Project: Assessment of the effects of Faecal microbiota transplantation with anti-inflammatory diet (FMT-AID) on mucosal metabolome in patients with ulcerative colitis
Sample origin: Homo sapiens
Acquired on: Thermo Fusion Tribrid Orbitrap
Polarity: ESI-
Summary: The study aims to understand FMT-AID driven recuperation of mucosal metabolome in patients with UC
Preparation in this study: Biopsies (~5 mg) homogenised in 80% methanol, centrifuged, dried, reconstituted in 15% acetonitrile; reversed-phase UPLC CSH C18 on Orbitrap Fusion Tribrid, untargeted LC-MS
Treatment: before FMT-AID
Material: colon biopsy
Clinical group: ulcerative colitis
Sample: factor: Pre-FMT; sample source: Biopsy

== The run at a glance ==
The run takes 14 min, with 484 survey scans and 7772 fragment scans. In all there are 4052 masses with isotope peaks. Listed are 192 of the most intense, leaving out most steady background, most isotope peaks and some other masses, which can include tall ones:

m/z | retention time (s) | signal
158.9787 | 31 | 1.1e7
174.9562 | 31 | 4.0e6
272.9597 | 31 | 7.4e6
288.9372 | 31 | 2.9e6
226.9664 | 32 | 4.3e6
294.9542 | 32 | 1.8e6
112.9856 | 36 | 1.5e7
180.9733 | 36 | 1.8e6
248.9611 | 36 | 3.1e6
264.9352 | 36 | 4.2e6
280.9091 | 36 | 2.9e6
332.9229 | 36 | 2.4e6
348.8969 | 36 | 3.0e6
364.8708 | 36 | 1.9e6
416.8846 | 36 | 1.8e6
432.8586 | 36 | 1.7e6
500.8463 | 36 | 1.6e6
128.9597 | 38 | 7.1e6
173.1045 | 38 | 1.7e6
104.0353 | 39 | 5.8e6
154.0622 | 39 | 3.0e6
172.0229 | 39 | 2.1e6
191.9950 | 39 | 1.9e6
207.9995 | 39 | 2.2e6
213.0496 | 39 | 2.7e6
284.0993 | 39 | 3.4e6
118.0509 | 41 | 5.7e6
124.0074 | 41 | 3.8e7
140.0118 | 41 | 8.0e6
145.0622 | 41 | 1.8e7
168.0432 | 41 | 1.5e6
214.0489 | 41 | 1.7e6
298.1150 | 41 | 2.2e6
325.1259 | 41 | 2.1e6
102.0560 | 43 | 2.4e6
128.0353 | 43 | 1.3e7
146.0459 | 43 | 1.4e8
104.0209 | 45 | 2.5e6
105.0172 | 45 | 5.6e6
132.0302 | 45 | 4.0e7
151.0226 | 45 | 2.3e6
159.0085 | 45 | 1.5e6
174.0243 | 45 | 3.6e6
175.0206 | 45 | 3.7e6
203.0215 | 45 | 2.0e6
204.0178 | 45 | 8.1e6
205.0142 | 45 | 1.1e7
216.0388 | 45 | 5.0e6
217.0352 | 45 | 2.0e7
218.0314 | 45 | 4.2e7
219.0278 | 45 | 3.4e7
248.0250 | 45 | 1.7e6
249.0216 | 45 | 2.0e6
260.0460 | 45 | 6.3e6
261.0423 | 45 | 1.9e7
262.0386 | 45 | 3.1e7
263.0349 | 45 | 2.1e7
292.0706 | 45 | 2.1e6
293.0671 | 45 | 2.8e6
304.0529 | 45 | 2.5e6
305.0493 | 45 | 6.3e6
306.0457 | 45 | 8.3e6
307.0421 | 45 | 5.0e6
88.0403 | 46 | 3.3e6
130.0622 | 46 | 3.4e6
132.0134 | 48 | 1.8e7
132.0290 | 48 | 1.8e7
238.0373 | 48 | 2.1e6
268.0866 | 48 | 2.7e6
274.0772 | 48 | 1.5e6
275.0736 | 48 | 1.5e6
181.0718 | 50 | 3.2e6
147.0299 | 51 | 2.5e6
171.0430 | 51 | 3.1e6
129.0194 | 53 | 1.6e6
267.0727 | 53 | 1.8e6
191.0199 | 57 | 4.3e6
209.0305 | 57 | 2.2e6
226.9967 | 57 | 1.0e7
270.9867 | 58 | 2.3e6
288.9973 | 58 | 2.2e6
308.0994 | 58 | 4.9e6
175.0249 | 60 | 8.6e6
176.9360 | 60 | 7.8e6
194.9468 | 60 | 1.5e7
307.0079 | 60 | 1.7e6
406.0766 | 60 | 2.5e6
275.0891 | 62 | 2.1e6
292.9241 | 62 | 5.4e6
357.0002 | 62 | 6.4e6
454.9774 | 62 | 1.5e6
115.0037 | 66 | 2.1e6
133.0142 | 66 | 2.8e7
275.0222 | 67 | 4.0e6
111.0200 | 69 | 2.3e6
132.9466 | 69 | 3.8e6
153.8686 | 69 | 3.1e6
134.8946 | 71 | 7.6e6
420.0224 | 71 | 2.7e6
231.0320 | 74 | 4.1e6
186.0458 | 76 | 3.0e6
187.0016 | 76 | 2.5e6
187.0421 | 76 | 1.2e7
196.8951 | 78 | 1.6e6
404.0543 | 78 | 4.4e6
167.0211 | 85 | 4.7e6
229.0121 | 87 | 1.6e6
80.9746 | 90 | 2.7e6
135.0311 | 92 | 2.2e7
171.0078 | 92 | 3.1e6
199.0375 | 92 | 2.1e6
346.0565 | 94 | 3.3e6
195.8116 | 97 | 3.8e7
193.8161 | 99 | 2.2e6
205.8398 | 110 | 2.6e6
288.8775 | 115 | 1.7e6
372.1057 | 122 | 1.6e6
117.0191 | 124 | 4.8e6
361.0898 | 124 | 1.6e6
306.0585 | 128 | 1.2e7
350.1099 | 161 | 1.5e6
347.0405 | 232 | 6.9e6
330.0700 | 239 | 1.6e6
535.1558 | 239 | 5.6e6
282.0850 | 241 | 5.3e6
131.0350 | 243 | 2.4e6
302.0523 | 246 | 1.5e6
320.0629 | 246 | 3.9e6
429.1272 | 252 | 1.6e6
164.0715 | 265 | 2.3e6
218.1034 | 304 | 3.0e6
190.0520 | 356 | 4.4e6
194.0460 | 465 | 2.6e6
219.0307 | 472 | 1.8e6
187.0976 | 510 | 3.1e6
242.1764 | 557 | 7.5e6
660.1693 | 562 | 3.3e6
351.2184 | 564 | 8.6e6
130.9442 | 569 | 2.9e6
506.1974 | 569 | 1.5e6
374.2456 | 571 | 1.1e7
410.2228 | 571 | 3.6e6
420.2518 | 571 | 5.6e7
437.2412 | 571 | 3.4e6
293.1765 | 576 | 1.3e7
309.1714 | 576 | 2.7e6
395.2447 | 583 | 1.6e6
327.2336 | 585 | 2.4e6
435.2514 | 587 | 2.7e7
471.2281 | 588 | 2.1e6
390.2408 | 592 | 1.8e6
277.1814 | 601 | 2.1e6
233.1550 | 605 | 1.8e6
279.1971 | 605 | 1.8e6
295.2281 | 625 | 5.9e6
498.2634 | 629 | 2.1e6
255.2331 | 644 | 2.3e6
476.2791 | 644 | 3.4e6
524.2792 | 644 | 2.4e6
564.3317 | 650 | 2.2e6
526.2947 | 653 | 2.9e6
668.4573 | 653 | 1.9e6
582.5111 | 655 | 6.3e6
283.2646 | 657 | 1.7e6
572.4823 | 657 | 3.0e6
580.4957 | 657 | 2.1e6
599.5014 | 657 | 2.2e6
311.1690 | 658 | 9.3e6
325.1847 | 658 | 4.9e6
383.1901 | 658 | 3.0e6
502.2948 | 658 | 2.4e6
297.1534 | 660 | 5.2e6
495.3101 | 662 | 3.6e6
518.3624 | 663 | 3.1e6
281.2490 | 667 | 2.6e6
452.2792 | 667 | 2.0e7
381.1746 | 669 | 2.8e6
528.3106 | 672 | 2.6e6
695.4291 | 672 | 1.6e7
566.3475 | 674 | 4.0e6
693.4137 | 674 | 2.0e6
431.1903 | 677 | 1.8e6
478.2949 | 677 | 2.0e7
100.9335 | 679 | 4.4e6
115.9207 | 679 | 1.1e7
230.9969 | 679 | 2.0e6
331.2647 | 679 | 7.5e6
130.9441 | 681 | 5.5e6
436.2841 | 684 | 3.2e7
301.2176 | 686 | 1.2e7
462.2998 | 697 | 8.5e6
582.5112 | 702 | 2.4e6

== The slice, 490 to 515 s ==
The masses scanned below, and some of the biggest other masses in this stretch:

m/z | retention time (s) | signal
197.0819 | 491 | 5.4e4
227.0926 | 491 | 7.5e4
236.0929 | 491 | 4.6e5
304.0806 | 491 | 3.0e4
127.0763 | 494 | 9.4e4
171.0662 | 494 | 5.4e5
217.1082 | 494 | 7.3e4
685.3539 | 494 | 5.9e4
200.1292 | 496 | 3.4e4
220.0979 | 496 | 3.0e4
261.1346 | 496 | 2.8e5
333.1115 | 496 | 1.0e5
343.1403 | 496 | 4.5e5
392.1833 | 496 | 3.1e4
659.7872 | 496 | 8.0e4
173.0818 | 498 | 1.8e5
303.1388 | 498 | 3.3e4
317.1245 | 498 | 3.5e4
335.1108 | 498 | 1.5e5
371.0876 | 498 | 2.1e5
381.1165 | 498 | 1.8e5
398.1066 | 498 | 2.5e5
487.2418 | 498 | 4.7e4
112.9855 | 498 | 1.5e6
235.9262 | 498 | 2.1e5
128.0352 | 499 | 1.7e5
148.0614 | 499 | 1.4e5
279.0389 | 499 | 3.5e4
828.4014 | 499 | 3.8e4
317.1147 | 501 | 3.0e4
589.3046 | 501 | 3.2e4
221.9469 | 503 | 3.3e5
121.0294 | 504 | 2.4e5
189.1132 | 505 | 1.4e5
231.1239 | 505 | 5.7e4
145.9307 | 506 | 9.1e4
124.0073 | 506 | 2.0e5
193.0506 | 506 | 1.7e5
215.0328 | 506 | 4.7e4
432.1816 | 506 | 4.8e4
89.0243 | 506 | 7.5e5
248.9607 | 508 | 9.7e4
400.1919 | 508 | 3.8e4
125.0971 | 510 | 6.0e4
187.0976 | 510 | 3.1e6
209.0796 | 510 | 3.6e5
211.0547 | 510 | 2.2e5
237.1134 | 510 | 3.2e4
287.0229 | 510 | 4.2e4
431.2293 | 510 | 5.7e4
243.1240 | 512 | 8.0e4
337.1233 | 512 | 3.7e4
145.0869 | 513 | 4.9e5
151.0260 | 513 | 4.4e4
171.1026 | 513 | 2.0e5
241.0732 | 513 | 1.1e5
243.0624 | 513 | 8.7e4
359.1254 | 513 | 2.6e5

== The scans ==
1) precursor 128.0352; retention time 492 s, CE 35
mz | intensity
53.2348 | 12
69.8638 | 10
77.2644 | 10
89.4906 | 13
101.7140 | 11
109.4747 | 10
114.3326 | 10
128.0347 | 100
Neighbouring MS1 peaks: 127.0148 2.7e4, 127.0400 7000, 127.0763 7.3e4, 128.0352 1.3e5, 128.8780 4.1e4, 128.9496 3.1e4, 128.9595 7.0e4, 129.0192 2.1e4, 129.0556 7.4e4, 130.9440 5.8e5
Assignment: Ion formula probably C5H6NO3-. A better scan would help confirm this.

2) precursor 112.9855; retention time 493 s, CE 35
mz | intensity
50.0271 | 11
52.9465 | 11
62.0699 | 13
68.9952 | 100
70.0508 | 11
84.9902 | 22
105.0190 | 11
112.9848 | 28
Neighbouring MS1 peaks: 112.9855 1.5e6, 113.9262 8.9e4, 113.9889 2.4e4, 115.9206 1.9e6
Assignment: C2F3O2-; most likely C2HF3O2 as [M-H]-. No structure assigned. Likely class: Carboxylic acids and derivatives.
Possible structures for C2HF3O2 [M-H]- (probability): 0.50 Trifluoroacetic acid, O=C(O)C(F)(F)F | 0.17 2,2-difluoro-2-hydroxyacetyl fluoride, O=C(F)C(O)(F)F | 0.33 other

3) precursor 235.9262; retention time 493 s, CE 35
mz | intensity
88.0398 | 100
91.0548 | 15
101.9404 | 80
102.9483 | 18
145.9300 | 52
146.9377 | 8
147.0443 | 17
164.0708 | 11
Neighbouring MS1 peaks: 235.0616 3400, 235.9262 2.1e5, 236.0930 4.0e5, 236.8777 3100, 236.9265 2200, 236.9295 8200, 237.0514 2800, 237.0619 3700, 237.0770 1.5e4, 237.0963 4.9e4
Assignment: Likely inorganic or metal-containing ion. The spectrum may be mixed.

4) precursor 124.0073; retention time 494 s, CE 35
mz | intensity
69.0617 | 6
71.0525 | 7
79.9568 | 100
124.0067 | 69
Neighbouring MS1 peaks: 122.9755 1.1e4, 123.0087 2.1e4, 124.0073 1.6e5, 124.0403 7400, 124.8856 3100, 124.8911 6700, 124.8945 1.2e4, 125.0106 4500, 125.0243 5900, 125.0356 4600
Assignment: Ion formula probably C2H6NO3S-.
Possible structures for C2H7NO3S [M-H]- (probability): 0.41 Taurine, NCCS(=O)(=O)O | 0.59 other

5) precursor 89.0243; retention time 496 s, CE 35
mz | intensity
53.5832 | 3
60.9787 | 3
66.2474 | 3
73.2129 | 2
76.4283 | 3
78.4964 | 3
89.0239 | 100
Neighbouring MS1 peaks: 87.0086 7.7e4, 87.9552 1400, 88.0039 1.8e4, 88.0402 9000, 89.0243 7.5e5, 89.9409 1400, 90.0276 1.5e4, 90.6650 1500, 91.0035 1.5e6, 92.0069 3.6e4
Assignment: The ion is C3H5O3-. A better scan would help confirm this.

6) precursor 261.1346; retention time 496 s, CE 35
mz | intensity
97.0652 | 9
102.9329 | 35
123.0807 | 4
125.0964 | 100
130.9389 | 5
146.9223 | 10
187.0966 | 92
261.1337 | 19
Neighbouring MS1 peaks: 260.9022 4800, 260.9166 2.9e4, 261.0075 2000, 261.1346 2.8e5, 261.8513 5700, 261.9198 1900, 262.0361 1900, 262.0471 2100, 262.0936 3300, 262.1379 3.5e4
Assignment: The ion is C12H21O6-. Likely class: Hydroxy acids and derivatives.

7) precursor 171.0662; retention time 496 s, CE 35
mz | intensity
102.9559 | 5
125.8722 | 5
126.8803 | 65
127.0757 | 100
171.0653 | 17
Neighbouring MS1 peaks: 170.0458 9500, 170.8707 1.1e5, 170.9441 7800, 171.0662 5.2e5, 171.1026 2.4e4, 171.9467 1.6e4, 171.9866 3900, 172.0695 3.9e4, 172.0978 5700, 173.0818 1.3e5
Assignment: C8H11O4-; most likely C8H12O4 as [M-H]-. No structure assigned.
Possible structures for C8H12O4 [M-H]- (probability): 0.20 1,4-Cyclohexanedicarboxylic acid, O=C(O)C1CCC(C(=O)O)CC1 | 0.07 cyclohexane-1,1-dicarboxylic acid, O=C(O)C1(C(=O)O)CCCCC1 | 0.06 1,2-Cyclohexanedicarboxylic acid, O=C(O)C1CCCCC1C(=O)O | 0.05 1,3-Cyclohexanedicarboxylic acid, O=C(O)C1CCCC(C(=O)O)C1 | 0.62 other

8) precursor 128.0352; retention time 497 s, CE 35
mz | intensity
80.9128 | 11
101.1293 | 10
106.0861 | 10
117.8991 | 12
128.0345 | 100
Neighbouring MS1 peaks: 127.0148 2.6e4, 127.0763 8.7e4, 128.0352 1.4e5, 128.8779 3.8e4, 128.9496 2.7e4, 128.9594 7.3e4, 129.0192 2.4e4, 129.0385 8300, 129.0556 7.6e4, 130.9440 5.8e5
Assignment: Ion formula probably C5H6NO3-.

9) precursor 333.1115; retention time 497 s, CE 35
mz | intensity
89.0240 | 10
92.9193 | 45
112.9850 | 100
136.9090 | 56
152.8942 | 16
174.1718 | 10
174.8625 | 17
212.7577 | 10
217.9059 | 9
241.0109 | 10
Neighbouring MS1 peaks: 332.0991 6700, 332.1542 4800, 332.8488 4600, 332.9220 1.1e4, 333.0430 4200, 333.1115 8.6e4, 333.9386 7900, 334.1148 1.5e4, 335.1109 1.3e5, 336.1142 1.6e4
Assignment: The ion is C15H22ClO6-. This ion alone may not settle the call. Some main peaks are unassigned, so the spectrum may be mixed.

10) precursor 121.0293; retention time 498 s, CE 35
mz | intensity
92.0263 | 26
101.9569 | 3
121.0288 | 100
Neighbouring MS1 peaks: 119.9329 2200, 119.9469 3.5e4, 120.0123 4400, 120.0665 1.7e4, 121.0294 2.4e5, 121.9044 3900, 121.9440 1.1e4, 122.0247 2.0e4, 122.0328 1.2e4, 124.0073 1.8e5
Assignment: [M-H]- of C7H6O2; best candidate, uncertain: 4-hydroxybenzaldehyde, O=Cc1ccc(O)cc1. Likely class: Organooxygen compounds. A better scan would help confirm this.
Possible structures for C7H6O2 [M-H]- (probability): 0.59 4-hydroxybenzaldehyde, O=Cc1ccc(O)cc1 | 0.14 3-Hydroxybenzaldehyde, O=Cc1cccc(O)c1 | 0.03 5-(hydroxymethylidene)cyclopenta-1,3-diene-1-carbaldehyde, O=CC1=CC=CC1=CO | 0.24 other

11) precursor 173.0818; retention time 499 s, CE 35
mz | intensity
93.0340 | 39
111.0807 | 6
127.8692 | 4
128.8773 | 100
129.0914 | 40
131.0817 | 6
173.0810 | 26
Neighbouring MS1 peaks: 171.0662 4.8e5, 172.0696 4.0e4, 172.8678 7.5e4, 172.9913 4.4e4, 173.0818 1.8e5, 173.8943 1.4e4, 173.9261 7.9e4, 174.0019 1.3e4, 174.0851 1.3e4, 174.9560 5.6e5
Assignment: Precursor loses CO2 to 129.0914. Ion formula probably C8H13O4-.

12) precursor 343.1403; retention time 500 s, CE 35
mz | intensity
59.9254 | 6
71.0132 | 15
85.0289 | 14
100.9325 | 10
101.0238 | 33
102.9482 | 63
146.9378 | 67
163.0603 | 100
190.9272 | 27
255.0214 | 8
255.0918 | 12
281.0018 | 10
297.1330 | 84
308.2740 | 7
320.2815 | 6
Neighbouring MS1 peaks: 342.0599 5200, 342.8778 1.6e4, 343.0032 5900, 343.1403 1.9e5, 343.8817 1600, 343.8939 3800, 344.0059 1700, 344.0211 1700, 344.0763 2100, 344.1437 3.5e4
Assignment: The ion is C16H23O8-.

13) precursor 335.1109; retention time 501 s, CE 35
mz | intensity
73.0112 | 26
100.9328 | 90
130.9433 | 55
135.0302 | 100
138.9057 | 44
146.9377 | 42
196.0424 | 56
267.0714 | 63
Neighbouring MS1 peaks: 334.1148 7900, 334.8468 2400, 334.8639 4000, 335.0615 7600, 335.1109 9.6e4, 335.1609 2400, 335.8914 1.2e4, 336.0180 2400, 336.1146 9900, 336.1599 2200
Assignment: C13H23N2O4S2-; most likely C13H24N2O4S2 as [M-H]-. No structure assigned. Likely class: Carboxylic acids and derivatives. This ion alone may not settle the call.

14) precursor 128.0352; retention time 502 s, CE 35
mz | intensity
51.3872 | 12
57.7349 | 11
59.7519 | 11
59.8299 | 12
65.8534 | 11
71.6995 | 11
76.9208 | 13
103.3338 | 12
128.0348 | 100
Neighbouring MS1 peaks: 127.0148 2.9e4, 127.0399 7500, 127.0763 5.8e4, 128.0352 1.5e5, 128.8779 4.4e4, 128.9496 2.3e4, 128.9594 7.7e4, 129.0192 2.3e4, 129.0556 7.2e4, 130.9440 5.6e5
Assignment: Ion formula probably C5H6NO3-. A better scan would help confirm this.

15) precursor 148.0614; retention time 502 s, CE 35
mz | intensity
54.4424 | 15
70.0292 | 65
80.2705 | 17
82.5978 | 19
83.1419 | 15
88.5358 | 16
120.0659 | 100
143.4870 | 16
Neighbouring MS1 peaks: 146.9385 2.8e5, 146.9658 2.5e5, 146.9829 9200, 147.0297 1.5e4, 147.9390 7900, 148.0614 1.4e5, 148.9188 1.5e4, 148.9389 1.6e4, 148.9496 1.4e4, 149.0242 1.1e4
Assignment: Precursor loses CO to 120.0659. Ion formula probably C5H10NO4-.
Possible structures for C5H11NO4 [M-H]- (probability): 0.19 N-[1,3-dihydroxy-2-(hydroxymethyl)propan-2-yl]formamide, O=CNC(CO)(CO)CO | 0.04 N-(2,3,4-trihydroxybutyl)formamide, O=CNCC(O)C(O)CO | 0.77 other

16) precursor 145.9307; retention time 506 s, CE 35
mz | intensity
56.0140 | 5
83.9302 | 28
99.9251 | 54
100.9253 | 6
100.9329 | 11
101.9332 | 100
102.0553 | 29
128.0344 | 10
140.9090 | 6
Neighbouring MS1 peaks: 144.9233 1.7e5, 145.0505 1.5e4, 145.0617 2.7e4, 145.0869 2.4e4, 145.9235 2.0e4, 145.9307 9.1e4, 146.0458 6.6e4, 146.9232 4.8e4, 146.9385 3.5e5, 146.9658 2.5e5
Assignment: Likely inorganic or metal-containing ion. The spectrum may be mixed.

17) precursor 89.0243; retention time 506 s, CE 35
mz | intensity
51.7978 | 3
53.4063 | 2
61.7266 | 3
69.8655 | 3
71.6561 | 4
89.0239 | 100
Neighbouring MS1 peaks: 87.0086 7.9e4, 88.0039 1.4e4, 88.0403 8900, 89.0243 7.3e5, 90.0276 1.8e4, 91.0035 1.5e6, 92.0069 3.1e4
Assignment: The ion is C3H5O3-. A better scan would help confirm this.

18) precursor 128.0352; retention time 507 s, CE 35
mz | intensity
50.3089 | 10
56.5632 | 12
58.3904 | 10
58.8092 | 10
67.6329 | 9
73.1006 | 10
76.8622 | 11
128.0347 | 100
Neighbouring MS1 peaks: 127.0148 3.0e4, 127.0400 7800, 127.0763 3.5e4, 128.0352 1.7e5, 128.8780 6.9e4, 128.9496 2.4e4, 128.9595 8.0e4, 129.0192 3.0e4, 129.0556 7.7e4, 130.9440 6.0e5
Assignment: Ion formula probably C5H6NO3-. A better scan would help confirm this.

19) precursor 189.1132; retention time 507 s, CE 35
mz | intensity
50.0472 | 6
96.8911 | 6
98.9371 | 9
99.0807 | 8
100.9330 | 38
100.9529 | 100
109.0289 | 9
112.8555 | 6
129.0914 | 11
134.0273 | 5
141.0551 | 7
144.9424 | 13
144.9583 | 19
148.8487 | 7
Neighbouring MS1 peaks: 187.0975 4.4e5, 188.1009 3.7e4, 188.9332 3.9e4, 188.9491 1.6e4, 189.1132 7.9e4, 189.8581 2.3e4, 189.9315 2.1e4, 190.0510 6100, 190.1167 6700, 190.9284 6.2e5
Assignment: Ion formula probably C9H17O4-. A better scan would help confirm this. Some main peaks are unassigned, so the spectrum may be mixed. The spectrum may be mixed.

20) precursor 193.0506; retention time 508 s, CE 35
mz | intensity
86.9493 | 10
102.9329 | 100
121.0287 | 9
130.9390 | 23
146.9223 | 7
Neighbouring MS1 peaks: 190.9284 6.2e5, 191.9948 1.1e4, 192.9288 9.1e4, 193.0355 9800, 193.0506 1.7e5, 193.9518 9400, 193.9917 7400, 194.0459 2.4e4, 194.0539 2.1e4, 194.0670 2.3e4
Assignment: Ion formula probably C10H9O4-. Some main peaks are unassigned, so the spectrum may be mixed.

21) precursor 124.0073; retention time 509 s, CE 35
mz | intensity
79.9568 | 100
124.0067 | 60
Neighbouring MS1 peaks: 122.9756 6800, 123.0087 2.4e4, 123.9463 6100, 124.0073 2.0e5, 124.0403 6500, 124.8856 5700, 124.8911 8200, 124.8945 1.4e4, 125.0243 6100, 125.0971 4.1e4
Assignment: [M-H]- of C2H7NO3S; best candidate, uncertain: Taurine, NCCS(=O)(=O)O. A better scan would help confirm this.
Possible structures for C2H7NO3S [M-H]- (probability): 0.55 Taurine, NCCS(=O)(=O)O | 0.04 dimethylsulfamic acid, CN(C)S(=O)(=O)O | 0.03 ethylsulfamic acid, CCNS(=O)(=O)O | 0.38 other

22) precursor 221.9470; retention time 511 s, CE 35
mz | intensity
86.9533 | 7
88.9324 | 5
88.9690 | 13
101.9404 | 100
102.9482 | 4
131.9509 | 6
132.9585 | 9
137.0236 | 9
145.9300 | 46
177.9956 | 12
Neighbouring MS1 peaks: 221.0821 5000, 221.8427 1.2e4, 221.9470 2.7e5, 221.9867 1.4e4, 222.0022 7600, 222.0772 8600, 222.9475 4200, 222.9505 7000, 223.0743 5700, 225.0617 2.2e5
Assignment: Likely inorganic or metal-containing ion.

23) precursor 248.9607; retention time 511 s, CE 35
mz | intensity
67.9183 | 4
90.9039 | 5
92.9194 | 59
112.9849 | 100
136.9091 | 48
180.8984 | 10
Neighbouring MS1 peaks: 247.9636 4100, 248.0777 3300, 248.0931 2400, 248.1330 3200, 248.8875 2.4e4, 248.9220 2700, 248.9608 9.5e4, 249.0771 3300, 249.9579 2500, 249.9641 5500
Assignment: Likely inorganic or metal-containing ion. A better scan would help confirm this.

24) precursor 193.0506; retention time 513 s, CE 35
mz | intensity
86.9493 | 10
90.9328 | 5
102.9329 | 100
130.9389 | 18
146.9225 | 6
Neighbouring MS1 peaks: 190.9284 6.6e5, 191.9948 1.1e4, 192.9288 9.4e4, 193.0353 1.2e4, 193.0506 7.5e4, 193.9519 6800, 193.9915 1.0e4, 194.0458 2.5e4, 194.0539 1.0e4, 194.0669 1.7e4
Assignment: Ion formula probably C10H9O4-. Some main peaks are unassigned, so the spectrum may be mixed. The spectrum may be mixed.

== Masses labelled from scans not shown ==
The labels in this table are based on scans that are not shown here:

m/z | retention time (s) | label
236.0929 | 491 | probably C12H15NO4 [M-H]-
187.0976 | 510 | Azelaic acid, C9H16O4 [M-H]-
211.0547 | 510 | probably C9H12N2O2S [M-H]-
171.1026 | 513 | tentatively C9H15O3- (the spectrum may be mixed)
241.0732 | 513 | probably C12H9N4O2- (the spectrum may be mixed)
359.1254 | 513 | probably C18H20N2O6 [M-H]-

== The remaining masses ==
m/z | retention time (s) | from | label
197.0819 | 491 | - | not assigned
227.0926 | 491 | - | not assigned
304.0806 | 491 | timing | probably [M-H+HCOONa]- of the molecule that gives 236.0929 (C12H15NO4)
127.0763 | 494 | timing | probably an in-source fragment of the molecule that gives 171.0662 (C8H12O4)
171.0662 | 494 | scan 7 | probably C8H12O4 [M-H]-
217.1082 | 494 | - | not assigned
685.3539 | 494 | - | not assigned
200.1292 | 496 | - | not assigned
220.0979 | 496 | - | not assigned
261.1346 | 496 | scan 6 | C12H21O6-
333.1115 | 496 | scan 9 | probably C15H22ClO6- (the spectrum may be mixed)
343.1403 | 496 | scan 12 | C16H23O8-
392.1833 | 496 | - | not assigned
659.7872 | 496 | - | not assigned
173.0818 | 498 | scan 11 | tentatively C8H13O4-
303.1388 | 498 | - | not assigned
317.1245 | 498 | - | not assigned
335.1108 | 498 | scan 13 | probably C13H24N2O4S2 [M-H]-
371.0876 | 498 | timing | probably [M+Cl]- of the molecule that gives 335.1108 (C13H24N2O4S2)
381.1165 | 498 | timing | probably [M+HCOO]- of the molecule that gives 335.1108 (C13H24N2O4S2)
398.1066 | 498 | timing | probably [M+NO3]- of the molecule that gives 335.1108 (C13H24N2O4S2)
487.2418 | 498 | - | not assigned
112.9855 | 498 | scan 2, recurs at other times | probably C2HF3O2 [M-H]- (perhaps background, or a peak's tail)
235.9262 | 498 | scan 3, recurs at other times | probably an inorganic or metal-containing ion (perhaps background, or a peak's tail)
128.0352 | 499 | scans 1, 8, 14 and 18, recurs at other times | tentatively C5H6NO3- (perhaps background, or a peak's tail)
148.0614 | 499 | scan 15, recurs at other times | tentatively C5H10NO4- (perhaps background, or a peak's tail)
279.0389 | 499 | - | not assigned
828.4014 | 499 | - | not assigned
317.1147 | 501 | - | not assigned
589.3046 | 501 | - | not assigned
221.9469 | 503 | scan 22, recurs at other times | probably an inorganic or metal-containing ion (perhaps background, or a peak's tail)
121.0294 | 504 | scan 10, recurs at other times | tentatively 4-hydroxybenzaldehyde, C7H6O2 [M-H]- (perhaps background, or a peak's tail)
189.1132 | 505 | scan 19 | tentatively C9H17O4- (the spectrum may be mixed)
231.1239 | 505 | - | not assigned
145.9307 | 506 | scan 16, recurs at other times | probably an inorganic or metal-containing ion (perhaps background, or a peak's tail)
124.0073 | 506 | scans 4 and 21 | tentatively Taurine, C2H7NO3S [M-H]-
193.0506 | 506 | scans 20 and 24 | tentatively C10H9O4- (the spectrum may be mixed)
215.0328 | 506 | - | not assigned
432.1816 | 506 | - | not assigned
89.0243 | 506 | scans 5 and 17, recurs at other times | probably C3H5O3- (perhaps background, or a peak's tail)
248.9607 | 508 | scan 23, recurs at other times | probably an inorganic or metal-containing ion (perhaps background, or a peak's tail)
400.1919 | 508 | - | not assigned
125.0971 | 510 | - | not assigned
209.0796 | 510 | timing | probably [M+Na-2H]- of the molecule that gives 187.0976 (Azelaic acid)
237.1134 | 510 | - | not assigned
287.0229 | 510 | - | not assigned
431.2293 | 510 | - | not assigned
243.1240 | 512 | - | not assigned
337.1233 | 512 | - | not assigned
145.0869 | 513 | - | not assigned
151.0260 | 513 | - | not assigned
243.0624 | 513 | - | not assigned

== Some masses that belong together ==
- At 491 s, 2 masses probably come from one molecule, C12H15NO4: 236.0929 [M-H]- and 304.0806 [M-H+HCOONa]-.
- At 494 s, 2 masses probably come from one molecule, C8H12O4: 171.0662 [M-H]- and 127.0763 fragment.
- At 498 s, 4 masses probably come from one molecule, C13H24N2O4S2: 335.1108 [M-H]-, 381.1165 [M+HCOO]-, 371.0876 [M+Cl]- and 398.1066 [M+NO3]-.
- At 510 s, 2 masses probably come from one molecule, Azelaic acid (C9H16O4): 187.0976 [M-H]- and 209.0796 [M+Na-2H]-.